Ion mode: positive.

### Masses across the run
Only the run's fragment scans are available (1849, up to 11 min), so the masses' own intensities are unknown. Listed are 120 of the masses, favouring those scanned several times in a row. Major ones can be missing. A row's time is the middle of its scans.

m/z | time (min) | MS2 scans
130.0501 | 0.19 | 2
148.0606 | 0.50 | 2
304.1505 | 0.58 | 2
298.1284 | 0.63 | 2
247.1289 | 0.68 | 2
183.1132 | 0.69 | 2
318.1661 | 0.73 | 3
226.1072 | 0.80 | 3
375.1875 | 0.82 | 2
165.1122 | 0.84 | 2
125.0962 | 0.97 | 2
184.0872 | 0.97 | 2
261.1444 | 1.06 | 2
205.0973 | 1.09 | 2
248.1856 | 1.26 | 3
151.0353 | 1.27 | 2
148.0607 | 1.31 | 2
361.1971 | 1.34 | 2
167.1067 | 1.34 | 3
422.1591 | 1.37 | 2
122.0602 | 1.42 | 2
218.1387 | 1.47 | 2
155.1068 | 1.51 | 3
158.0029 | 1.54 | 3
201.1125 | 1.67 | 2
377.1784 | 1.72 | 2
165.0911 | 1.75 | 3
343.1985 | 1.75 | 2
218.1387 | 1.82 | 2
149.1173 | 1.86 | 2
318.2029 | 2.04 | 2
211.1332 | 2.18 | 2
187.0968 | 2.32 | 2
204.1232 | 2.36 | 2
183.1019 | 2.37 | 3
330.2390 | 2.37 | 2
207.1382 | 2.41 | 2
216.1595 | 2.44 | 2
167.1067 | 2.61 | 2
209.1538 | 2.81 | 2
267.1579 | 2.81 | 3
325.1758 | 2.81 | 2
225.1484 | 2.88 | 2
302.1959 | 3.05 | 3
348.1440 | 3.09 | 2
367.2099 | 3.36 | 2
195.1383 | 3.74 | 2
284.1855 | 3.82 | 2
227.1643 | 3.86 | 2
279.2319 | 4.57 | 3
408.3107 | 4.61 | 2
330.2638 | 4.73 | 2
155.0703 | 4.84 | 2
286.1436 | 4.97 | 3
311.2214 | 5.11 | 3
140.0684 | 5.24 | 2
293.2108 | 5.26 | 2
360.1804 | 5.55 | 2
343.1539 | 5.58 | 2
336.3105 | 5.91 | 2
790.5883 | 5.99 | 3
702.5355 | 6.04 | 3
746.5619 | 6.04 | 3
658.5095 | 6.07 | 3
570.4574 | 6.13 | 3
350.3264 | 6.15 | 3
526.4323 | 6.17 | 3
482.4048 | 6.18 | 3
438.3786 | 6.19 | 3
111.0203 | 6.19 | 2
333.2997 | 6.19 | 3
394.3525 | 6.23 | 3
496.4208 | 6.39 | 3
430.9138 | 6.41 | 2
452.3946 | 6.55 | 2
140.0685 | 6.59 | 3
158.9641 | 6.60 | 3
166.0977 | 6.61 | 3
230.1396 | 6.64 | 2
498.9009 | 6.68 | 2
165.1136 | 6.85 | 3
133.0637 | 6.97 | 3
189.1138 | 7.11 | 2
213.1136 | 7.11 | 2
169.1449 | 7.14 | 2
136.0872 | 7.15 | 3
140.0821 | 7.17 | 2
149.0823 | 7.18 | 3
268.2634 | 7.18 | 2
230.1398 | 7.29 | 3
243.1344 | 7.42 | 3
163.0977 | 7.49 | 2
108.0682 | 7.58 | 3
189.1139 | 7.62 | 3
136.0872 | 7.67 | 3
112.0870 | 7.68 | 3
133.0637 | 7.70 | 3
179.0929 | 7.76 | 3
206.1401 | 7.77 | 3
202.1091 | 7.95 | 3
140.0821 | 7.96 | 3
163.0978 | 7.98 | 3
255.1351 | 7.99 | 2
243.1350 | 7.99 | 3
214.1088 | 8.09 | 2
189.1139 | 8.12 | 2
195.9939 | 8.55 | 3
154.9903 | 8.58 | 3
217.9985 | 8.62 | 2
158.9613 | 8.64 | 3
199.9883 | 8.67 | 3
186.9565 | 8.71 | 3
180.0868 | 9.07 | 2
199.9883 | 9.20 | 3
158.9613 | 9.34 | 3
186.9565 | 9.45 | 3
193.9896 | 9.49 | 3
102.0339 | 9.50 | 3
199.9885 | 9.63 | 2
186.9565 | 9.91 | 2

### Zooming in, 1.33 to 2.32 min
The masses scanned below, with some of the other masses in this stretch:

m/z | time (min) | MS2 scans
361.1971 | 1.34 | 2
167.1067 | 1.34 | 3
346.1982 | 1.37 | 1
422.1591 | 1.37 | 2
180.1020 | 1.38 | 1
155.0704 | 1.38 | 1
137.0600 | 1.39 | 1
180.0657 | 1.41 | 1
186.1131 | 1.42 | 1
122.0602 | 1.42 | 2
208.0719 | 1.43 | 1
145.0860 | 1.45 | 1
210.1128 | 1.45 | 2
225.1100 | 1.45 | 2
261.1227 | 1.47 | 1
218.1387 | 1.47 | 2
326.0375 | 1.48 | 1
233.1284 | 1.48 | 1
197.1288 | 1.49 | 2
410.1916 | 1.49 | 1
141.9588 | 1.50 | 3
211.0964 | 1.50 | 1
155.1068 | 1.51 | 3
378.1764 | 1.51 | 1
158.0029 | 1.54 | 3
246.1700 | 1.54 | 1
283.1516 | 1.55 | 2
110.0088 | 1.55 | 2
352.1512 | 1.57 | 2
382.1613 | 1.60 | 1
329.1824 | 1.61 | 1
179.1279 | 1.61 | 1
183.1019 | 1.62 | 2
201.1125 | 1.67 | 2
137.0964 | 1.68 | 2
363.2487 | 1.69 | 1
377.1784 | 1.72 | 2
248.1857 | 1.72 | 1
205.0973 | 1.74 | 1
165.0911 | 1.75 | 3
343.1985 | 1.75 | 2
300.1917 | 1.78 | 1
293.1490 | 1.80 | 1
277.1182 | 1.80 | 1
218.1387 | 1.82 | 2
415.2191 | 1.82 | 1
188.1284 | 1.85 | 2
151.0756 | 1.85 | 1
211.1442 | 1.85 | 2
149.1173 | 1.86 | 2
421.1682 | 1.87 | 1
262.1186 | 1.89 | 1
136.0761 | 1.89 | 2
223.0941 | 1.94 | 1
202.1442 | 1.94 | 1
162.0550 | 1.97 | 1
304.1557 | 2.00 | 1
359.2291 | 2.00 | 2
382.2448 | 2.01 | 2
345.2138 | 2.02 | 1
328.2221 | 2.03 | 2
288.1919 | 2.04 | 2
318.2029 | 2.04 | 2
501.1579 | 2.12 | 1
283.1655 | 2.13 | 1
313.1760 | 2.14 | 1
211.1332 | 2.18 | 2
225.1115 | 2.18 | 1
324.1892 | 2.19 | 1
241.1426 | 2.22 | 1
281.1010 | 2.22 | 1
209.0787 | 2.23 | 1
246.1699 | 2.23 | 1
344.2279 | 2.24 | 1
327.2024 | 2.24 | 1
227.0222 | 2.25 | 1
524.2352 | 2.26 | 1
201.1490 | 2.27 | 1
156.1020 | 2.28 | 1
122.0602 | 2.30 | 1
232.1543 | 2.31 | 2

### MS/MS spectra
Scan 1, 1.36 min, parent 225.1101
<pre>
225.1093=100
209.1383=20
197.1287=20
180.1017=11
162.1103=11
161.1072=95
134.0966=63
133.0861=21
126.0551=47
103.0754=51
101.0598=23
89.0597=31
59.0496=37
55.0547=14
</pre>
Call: C10H18NaO4+; most likely C10H18O4 as [M+Na]+. No structure assigned.

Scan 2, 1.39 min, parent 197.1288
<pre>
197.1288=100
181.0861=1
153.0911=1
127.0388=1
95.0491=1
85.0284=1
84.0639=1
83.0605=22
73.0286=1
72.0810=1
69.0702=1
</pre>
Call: Ion formula probably C10H17N2O2+.
Peak assignments: 197.1288 precursor | 95.0491 C6H7O+ | 85.0284 C4H5O2+ | 83.0605 C4H7N2+ | 69.0702 C5H9+
Structure candidates for C10H17N2O2 [M]+, most likely first: 6-(3-methylimidazol-3-ium-1-yl)hexanoic acid, C[n+]1ccn(CCCCCC(=O)O)c1 (0.22) | something else (0.78)

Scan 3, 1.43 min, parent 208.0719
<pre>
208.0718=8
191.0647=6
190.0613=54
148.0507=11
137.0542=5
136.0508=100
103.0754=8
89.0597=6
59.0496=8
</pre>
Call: C9H10N3O3+; most likely C9H9N3O3 as [M+H]+. No structure assigned.
Peak assignments: 208.0718 precursor | 190.0613 C9H8N3O2+ | 148.0507 C7H6N3O+ | 136.0508 C6H6N3O+ | 59.0496 C3H7O+
Structure candidates for C9H9N3O3 [M+H]+, most likely first: triazolopropionic acid, O=C(O)CCn1nc2ccccn2c1=O (0.45) | something else (0.55)

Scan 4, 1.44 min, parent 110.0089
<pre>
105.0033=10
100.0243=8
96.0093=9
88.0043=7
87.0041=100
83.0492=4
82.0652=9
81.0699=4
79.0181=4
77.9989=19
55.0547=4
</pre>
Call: Probably not a sample metabolite as such: magnesium adduct ion, MgC3H4NO2+.

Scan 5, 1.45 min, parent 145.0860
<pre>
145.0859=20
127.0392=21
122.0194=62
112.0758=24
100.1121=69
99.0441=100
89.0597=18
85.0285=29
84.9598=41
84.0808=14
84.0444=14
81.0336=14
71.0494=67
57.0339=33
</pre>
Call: Neutral losses: C2H6O to 99.0441. Small ions: 99.0441 C5H7O2+, 89.0597 C4H9O2+, 85.0285 C4H5O2+, 84.0808 C5H10N+, 84.0444 C4H6NO+, 71.0494 C4H7O+, 57.0339 C3H5O+.

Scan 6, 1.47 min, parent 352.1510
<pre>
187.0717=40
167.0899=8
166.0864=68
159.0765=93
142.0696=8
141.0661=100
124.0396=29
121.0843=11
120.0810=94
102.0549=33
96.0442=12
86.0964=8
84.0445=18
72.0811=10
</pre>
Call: [M+H]+ of C16H21N3O6; a weak lead is Gly-Glu-Phe, NCC(=O)NC(CCC(=O)O)C(=O)NC(Cc1ccccc1)C(=O)O or something close to it. Class: Carboxylic acids and derivatives.
Peak assignments: 187.0717 C7H11N2O4+ | 166.0864 C9H12NO2+ | 159.0765 C6H11N2O3+ | 141.0661 C6H9N2O2+ | 124.0396 C6H6NO2+ | 120.0810 C8H10N+ | 102.0549 C4H8NO2+ | 96.0442 C5H6NO+ | 86.0964 C5H12N+ | 84.0445 C4H6NO+ | 72.0811 C4H10N+

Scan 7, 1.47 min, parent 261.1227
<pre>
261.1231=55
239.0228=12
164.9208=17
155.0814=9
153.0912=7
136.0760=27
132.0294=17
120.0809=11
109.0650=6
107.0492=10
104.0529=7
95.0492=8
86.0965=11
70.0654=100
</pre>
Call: Likely cyclo(tyrosyl-prolyl), O=C1NC(Cc2ccc(O)cc2)C(=O)N2CCCC12 or a close isomer (C14H16N2O3, [M+H]+). Class: Carboxylic acids and derivatives.
Peak assignments: 261.1231 precursor | 155.0814 C7H11N2O2+ | 153.0912 C9H13O2+ | 136.0760 C8H10NO+ | 120.0809 C8H10N+ | 109.0650 C7H9O+ | 107.0492 C7H7O+ | 95.0492 C6H7O+ | 86.0965 C5H12N+ | 70.0654 C4H8N+
Structure candidates for C14H16N2O3 [M+H]+, most likely first: cyclo(tyrosyl-prolyl), O=C1NC(Cc2ccc(O)cc2)C(=O)N2CCCC12 (0.35) | something else (0.65)

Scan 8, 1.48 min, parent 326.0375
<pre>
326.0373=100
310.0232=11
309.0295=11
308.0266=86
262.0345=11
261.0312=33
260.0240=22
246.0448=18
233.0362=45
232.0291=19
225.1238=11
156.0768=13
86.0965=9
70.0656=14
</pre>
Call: [M+H]+ of C11H11N5O3S2, probably Urothion, CSc1c(C(O)CO)sc2nc3nc(N)[nH]c(=O)c3nc12. Class: Pteridines and derivatives.
Peak assignments: 326.0373 precursor | 308.0266 C11H10N5O2S2+ | 261.0312 C10H7N5O2S+• | 260.0240 C10H6N5O2S+ | 246.0448 C10H8N5OS+ | 233.0362 C9H7N5OS+• | 232.0291 C9H6N5OS+ | 70.0656 C4H8N+
Structure candidates for C11H11N5O3S2 [M+H]+, most likely first: Urothion, CSc1c(C(O)CO)sc2nc3nc(N)[nH]c(=O)c3nc12 (0.75) | something else (0.25)

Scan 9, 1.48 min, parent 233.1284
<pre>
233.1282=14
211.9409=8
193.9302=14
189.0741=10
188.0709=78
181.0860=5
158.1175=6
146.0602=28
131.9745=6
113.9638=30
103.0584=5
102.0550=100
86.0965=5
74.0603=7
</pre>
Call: [M+H]+ of C13H16N2O2; best candidate, uncertain: 2-(dimethylamino)-3-(1H-indol-3-yl)propanoic acid, CN(C)C(Cc1c[nH]c2ccccc12)C(=O)O. Class: Indoles and derivatives.
Peak assignments: 233.1282 precursor | 188.0709 C11H10NO2+ | 146.0602 C9H8NO+ | 102.0550 C4H8NO2+ | 86.0965 C5H12N+ | 74.0603 C3H8NO+
Structure candidates for C13H16N2O2 [M+H]+, most likely first: 2-(dimethylamino)-3-(1H-indol-3-yl)propanoic acid, CN(C)C(Cc1c[nH]c2ccccc12)C(=O)O (0.69) | something else (0.31)

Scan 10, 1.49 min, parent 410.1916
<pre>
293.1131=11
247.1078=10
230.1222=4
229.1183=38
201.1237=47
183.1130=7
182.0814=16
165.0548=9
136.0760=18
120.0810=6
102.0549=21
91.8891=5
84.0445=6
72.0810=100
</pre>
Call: C19H28N3O7+; most likely C19H27N3O7 as [M+H]+. No structure assigned. Class: Polypeptides.
Peak assignments: 293.1131 C14H17N2O5+ | 247.1078 C13H15N2O3+ | 229.1183 C10H17N2O4+ | 201.1237 C9H17N2O3+ | 183.1130 C9H15N2O2+ | 182.0814 C9H12NO3+ | 165.0548 C9H9O3+ | 136.0760 C8H10NO+ | 120.0810 C8H10N+ | 102.0549 C4H8NO2+ | 84.0445 C4H6NO+ | 72.0810 C4H10N+
Structure candidates for C19H27N3O7 [M+H]+, most likely first: Val-Glu-Tyr, CC(C)C(N)C(=O)NC(CCC(=O)O)C(=O)NC(Cc1ccc(O)cc1)C(=O)O (0.44) | Glu-Val-Tyr, CC(C)C(NC(=O)C(N)CCC(=O)O)C(=O)NC(Cc1ccc(O)cc1)C(=O)O (0.05) | something else (0.51)

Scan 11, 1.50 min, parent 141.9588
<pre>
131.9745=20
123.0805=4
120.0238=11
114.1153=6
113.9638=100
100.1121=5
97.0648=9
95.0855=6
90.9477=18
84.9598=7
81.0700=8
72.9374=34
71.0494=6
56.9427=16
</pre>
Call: Reads as inorganic or metal-containing ion.

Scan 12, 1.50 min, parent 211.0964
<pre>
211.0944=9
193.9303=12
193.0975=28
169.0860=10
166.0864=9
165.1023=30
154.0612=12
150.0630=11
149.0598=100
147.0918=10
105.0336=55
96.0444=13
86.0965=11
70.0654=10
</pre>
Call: Small ions: 165.1023 C9H13N2O+, 154.0612 C6H8N3O2+, 147.0918 C9H11N2+, 70.0654 C4H8N+.

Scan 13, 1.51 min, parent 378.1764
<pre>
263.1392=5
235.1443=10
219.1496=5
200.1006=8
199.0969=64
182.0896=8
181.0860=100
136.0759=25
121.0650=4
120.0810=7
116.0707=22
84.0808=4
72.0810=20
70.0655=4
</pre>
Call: The ion is C16H28NO9+.
Peak assignments: 199.0969 C10H15O4+ | 181.0860 C10H13O3+

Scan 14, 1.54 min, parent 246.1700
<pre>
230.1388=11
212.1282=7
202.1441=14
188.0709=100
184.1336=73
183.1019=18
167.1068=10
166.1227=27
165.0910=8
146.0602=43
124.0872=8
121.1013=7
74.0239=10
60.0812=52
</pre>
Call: The ion is C12H24NO4+.
Peak assignments: 230.1388 C11H20NO4+ | 212.1282 C11H18NO3+ | 202.1441 C10H20NO3+ | 184.1336 C10H18NO2+ | 183.1019 C10H15O3+ | 167.1068 C10H15O2+ | 166.1227 C10H16NO+ | 165.0910 C10H13O2+ | 121.1013 C9H13+ | 74.0239 C2H4NO2+ | 60.0812 C3H10N+

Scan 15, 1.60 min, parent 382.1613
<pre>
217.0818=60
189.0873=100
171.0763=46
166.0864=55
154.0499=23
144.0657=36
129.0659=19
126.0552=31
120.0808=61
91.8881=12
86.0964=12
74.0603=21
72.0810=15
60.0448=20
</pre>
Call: Likely Ser-Glu-Phe, NC(CO)C(=O)NC(CCC(=O)O)C(=O)NC(Cc1ccccc1)C(=O)O or a close isomer (C17H23N3O7, [M+H]+).
Peak assignments: 217.0818 C8H13N2O5+ | 189.0873 C7H13N2O4+ | 171.0763 C7H11N2O3+ | 166.0864 C9H12NO2+ | 154.0499 C7H8NO3+ | 144.0657 C6H10NO3+ | 129.0659 C5H9N2O2+ | 126.0552 C6H8NO2+ | 120.0808 C8H10N+ | 86.0964 C5H12N+ | 74.0603 C3H8NO+ | 72.0810 C4H10N+ | 60.0448 C2H6NO+

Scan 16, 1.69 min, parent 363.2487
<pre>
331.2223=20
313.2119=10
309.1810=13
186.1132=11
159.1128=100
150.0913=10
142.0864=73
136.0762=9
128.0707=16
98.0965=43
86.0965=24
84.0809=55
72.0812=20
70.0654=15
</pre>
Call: Ion formula probably C17H35N2O6+.
Peak assignments: 331.2223 C16H31N2O5+ | 313.2119 C16H29N2O4+ | 186.1132 C9H16NO3+ | 159.1128 C7H15N2O2+ | 150.0913 C9H12NO+ | 142.0864 C7H12NO2+ | 136.0762 C8H10NO+ | 128.0707 C6H10NO2+ | 98.0965 C6H12N+ | 86.0965 C5H12N+ | 84.0809 C5H10N+ | 72.0812 C4H10N+ | 70.0654 C4H8N+

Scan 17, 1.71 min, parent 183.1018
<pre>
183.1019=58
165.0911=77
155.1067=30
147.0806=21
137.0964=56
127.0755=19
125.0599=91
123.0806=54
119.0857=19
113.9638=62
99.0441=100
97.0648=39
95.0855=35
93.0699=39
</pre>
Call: The ion is C10H15O3+.
Peak assignments: 183.1019 precursor | 165.0911 C10H13O2+ | 155.1067 C9H15O2+ | 147.0806 C10H11O+ | 137.0964 C9H13O+ | 127.0755 C7H11O2+ | 125.0599 C7H9O2+ | 123.0806 C8H11O+ | 119.0857 C9H11+ | 99.0441 C5H7O2+ | 97.0648 C6H9O+ | 95.0855 C7H11+ | 93.0699 C7H9+

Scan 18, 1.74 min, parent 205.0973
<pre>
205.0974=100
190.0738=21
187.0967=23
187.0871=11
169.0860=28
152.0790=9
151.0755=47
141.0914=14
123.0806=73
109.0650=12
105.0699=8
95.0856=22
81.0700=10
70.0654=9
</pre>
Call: The ion is C11H13N2O2+.
Peak assignments: 205.0974 precursor | 190.0738 C10H10N2O2+• | 187.0871 C11H11N2O+ | 151.0755 C9H11O2+ | 123.0806 C8H11O+ | 109.0650 C7H9O+ | 105.0699 C8H9+ | 95.0856 C7H11+ | 81.0700 C6H9+ | 70.0654 C4H8N+

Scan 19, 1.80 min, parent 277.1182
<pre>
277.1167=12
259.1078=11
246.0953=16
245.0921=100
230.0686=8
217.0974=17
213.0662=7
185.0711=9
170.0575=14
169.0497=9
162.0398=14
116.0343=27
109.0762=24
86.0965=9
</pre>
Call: C14H17N2O4+; most likely C14H16N2O4 as [M+H]+. No structure assigned.
Peak assignments: 277.1167 precursor | 259.1078 C14H15N2O3+ | 245.0921 C13H13N2O3+ | 217.0974 C12H13N2O2+ | 213.0662 C12H9N2O2+ | 185.0711 C11H9N2O+ | 170.0575 C8H10O4+• | 169.0497 C8H9O4+ | 116.0343 C4H6NO3+ | 109.0762 C6H9N2+ | 86.0965 C5H12N+

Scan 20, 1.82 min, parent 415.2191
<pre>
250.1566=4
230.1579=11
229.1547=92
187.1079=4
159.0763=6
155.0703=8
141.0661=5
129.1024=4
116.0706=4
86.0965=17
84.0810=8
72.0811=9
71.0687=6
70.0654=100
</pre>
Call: C18H31N4O7+; most likely C18H30N4O7 as [M+H]+. No structure assigned.
Peak assignments: 229.1547 C11H21N2O3+ | 187.1079 C8H15N2O3+ | 159.0763 C6H11N2O3+ | 155.0703 C8H11O3+ | 141.0661 C6H9N2O2+ | 116.0706 C5H10NO2+ | 86.0965 C5H12N+ | 84.0810 C5H10N+ | 72.0811 C4H10N+ | 70.0654 C4H8N+

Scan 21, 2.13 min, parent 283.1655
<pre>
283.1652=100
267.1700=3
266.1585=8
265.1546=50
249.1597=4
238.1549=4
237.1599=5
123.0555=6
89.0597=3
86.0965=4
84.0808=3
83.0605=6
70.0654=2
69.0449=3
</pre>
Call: Ion formula probably C14H23N2O4+. This scan alone may not settle the call.
Peak assignments: 283.1652 precursor | 265.1546 C14H21N2O3+ | 237.1599 C13H21N2O2+ | 123.0555 C6H7N2O+ | 86.0965 C5H12N+ | 84.0808 C5H10N+ | 83.0605 C4H7N2+ | 70.0654 C4H8N+ | 69.0449 C3H5N2+

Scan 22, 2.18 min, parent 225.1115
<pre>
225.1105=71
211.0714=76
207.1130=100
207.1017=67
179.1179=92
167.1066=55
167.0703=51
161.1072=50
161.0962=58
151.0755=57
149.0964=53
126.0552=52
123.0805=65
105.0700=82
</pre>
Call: Neutral losses: H2O to 207.1017, CH2O2 + H2O to 161.0962. Small ions: 161.1072 C10H13N2+, 151.0755 C9H11O2+, 149.0964 C10H13O+, 123.0805 C8H11O+, 105.0700 C8H9+.

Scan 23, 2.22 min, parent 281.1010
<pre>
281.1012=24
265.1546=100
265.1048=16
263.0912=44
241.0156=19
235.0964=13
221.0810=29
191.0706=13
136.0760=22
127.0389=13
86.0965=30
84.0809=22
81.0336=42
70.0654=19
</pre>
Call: Neutral losses: H2O to 263.0912, CH2O2 to 235.0964, C2H4O2 to 221.0810. Small ions: 136.0760 C8H10NO+, 127.0389 C6H7O3+, 86.0965 C5H12N+, 84.0809 C5H10N+, 81.0336 C5H5O+, 70.0654 C4H8N+.

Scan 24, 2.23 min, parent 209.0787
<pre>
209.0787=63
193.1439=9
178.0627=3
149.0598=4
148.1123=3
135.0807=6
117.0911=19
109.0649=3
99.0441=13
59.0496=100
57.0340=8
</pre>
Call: Small ions: 117.0911 C6H13O2+, 99.0441 C5H7O2+, 59.0496 C3H7O+, 57.0340 C3H5O+.

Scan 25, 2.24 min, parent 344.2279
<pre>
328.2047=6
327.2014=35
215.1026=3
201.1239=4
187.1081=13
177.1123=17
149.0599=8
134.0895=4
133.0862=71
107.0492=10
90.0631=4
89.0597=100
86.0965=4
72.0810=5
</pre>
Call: heptaethylene glycol, OCCOCCOCCOCCOCCOCCOCCO; C14H30O8, [M+NH4]+. No standard was run. Class: Organooxygen compounds.
Peak assignments: 327.2014 C14H31O8+ | 177.1123 C8H17O4+ (*CCOCCOCCOCCO) | 149.0599 C9H9O2+ | 133.0862 C6H13O3+ (*CCOCCOCCO) | 107.0492 C7H7O+ | 89.0597 C4H9O2+ (*CCOCCO)
Structure candidates for C14H30O8 [M+NH4]+, most likely first: heptaethylene glycol, OCCOCCOCCOCCOCCOCCOCCO (0.94) | something else (0.06)

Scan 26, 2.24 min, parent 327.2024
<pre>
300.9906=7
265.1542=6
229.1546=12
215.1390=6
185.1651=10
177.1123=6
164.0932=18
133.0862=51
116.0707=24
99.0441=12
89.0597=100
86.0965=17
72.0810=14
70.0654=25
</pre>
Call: Elutes with scan 25, and the two masses fit one molecule, C14H30O8, as [M+NH4]+ there and [M+H]+ here. Going by this scan only: Small ions: 164.0932 C7H10N5+, 133.0862 C6H13O3+, 116.0707 C5H10NO2+, 99.0441 C5H7O2+, 89.0597 C4H9O2+, 86.0965 C5H12N+, 72.0810 C4H10N+, 70.0654 C4H8N+. Candidate ion formulas, none certain: C15H27N4O4+ 0.45.

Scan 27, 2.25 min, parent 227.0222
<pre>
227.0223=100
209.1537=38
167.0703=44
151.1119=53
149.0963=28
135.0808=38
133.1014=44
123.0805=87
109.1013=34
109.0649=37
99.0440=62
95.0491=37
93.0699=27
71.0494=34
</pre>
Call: Small ions: 99.0440 C5H7O2+, 95.0491 C6H7O+, 71.0494 C4H7O+.

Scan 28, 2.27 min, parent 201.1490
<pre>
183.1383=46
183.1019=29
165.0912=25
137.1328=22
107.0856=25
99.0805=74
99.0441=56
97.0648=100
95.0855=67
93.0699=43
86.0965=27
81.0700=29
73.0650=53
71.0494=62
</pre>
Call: Neutral losses: H2O to 183.1383, CH2O2 + H2O to 137.1328. Small ions: 137.1328 C10H17+, 99.0805 C6H11O+, 99.0441 C5H7O2+, 97.0648 C6H9O+, 95.0855 C7H11+, 81.0700 C6H9+, 73.0650 C4H9O+, 71.0494 C4H7O+.

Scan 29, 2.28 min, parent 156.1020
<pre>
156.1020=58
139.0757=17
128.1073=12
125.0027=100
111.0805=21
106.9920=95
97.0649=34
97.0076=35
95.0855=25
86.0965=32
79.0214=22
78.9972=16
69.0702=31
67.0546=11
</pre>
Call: C8H14NO2+; most likely C8H13NO2 as [M+H]+. No structure assigned.

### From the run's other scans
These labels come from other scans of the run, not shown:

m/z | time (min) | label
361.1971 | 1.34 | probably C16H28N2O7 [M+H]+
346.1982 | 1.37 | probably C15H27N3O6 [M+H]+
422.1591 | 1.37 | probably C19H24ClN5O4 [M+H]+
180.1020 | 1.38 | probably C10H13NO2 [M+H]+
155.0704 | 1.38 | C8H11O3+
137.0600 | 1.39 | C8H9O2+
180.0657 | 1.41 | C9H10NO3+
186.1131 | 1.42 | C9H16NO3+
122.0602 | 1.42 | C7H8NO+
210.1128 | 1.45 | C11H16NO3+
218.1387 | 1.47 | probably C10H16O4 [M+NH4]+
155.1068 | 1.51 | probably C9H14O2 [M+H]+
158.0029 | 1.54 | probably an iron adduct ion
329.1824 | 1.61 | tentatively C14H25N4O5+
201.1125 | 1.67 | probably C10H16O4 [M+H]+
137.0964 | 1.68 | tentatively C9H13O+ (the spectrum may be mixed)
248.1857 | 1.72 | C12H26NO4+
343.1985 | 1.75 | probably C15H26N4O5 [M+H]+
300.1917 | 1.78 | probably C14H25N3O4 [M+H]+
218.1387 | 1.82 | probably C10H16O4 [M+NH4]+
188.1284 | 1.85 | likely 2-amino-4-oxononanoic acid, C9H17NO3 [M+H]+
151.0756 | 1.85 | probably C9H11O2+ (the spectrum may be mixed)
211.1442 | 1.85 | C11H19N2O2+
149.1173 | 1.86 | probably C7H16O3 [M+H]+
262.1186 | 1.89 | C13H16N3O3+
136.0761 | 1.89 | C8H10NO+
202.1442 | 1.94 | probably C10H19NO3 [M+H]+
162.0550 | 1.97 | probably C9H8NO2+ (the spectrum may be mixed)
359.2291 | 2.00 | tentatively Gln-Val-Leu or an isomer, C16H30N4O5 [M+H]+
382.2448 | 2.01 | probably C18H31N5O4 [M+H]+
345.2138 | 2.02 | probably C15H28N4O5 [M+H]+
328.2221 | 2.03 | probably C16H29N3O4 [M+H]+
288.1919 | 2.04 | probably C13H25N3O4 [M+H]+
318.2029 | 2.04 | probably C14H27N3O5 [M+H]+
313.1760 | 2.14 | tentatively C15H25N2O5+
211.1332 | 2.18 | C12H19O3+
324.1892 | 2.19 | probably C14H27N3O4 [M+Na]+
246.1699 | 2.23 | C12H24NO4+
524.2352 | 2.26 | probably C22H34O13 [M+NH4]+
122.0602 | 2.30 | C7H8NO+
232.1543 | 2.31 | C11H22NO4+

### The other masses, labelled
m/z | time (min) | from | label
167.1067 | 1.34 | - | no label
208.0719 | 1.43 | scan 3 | probably C9H9N3O3 [M+H]+
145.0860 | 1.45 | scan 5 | no label
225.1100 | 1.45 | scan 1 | probably C10H18O4 [M+Na]+
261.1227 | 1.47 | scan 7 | likely cyclo(tyrosyl-prolyl) or an isomer, C14H16N2O3 [M+H]+
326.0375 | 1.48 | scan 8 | likely Urothion, C11H11N5O3S2 [M+H]+
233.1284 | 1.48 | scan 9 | tentatively 2-(dimethylamino)-3-(1H-indol-3-yl)propanoic acid, C13H16N2O2 [M+H]+
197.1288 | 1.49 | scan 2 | tentatively C10H17N2O2+
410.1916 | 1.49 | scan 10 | probably C19H27N3O7 [M+H]+
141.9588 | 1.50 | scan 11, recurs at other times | probably an inorganic or metal-containing ion (perhaps background, or a peak's tail)
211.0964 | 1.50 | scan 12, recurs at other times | no label (perhaps background, or a peak's tail)
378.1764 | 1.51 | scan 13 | C16H28NO9+
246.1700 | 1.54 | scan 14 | C12H24NO4+
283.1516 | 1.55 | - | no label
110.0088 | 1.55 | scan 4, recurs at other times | probably a magnesium adduct ion (perhaps background, or a peak's tail)
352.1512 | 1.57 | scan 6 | tentatively Gly-Glu-Phe or an isomer, C16H21N3O6 [M+H]+
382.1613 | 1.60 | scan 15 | likely Ser-Glu-Phe or an isomer, C17H23N3O7 [M+H]+
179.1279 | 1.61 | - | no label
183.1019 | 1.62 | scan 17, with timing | probably [M+H-H2O]+ of the molecule that gives 201.1125 (C10H16O4)
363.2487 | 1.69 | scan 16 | tentatively C17H35N2O6+
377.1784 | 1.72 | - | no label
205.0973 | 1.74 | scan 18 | C11H13N2O2+
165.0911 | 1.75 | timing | probably [M+H-2H2O]+ of the molecule that gives 201.1125 (C10H16O4)
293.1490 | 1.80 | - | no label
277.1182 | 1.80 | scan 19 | probably C14H16N2O4 [M+H]+
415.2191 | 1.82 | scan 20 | probably C18H30N4O7 [M+H]+
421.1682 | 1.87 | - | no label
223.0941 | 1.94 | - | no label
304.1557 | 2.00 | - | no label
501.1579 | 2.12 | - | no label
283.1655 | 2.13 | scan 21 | tentatively C14H23N2O4+
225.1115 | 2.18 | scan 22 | no label
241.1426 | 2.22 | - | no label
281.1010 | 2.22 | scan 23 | no label
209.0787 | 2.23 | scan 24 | no label
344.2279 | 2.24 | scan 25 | heptaethylene glycol, C14H30O8 [M+NH4]+, usually a lab contaminant
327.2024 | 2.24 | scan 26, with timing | probably [M+H]+ of the molecule that gives 344.2279 (heptaethylene glycol), usually a lab contaminant
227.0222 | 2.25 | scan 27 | no label
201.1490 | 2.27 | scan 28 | no label
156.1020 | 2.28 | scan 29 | probably C8H13NO2 [M+H]+

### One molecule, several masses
- At 1.67 min, 3 masses probably come from one molecule, C10H16O4: 201.1125 [M+H]+, 183.1019 [M+H-H2O]+ and 165.0911 [M+H-2H2O]+.
- At 2.24 min, 2 masses probably come from one molecule, heptaethylene glycol (C14H30O8), usually a lab contaminant: 344.2279 [M+NH4]+ and 327.2024 [M+H]+.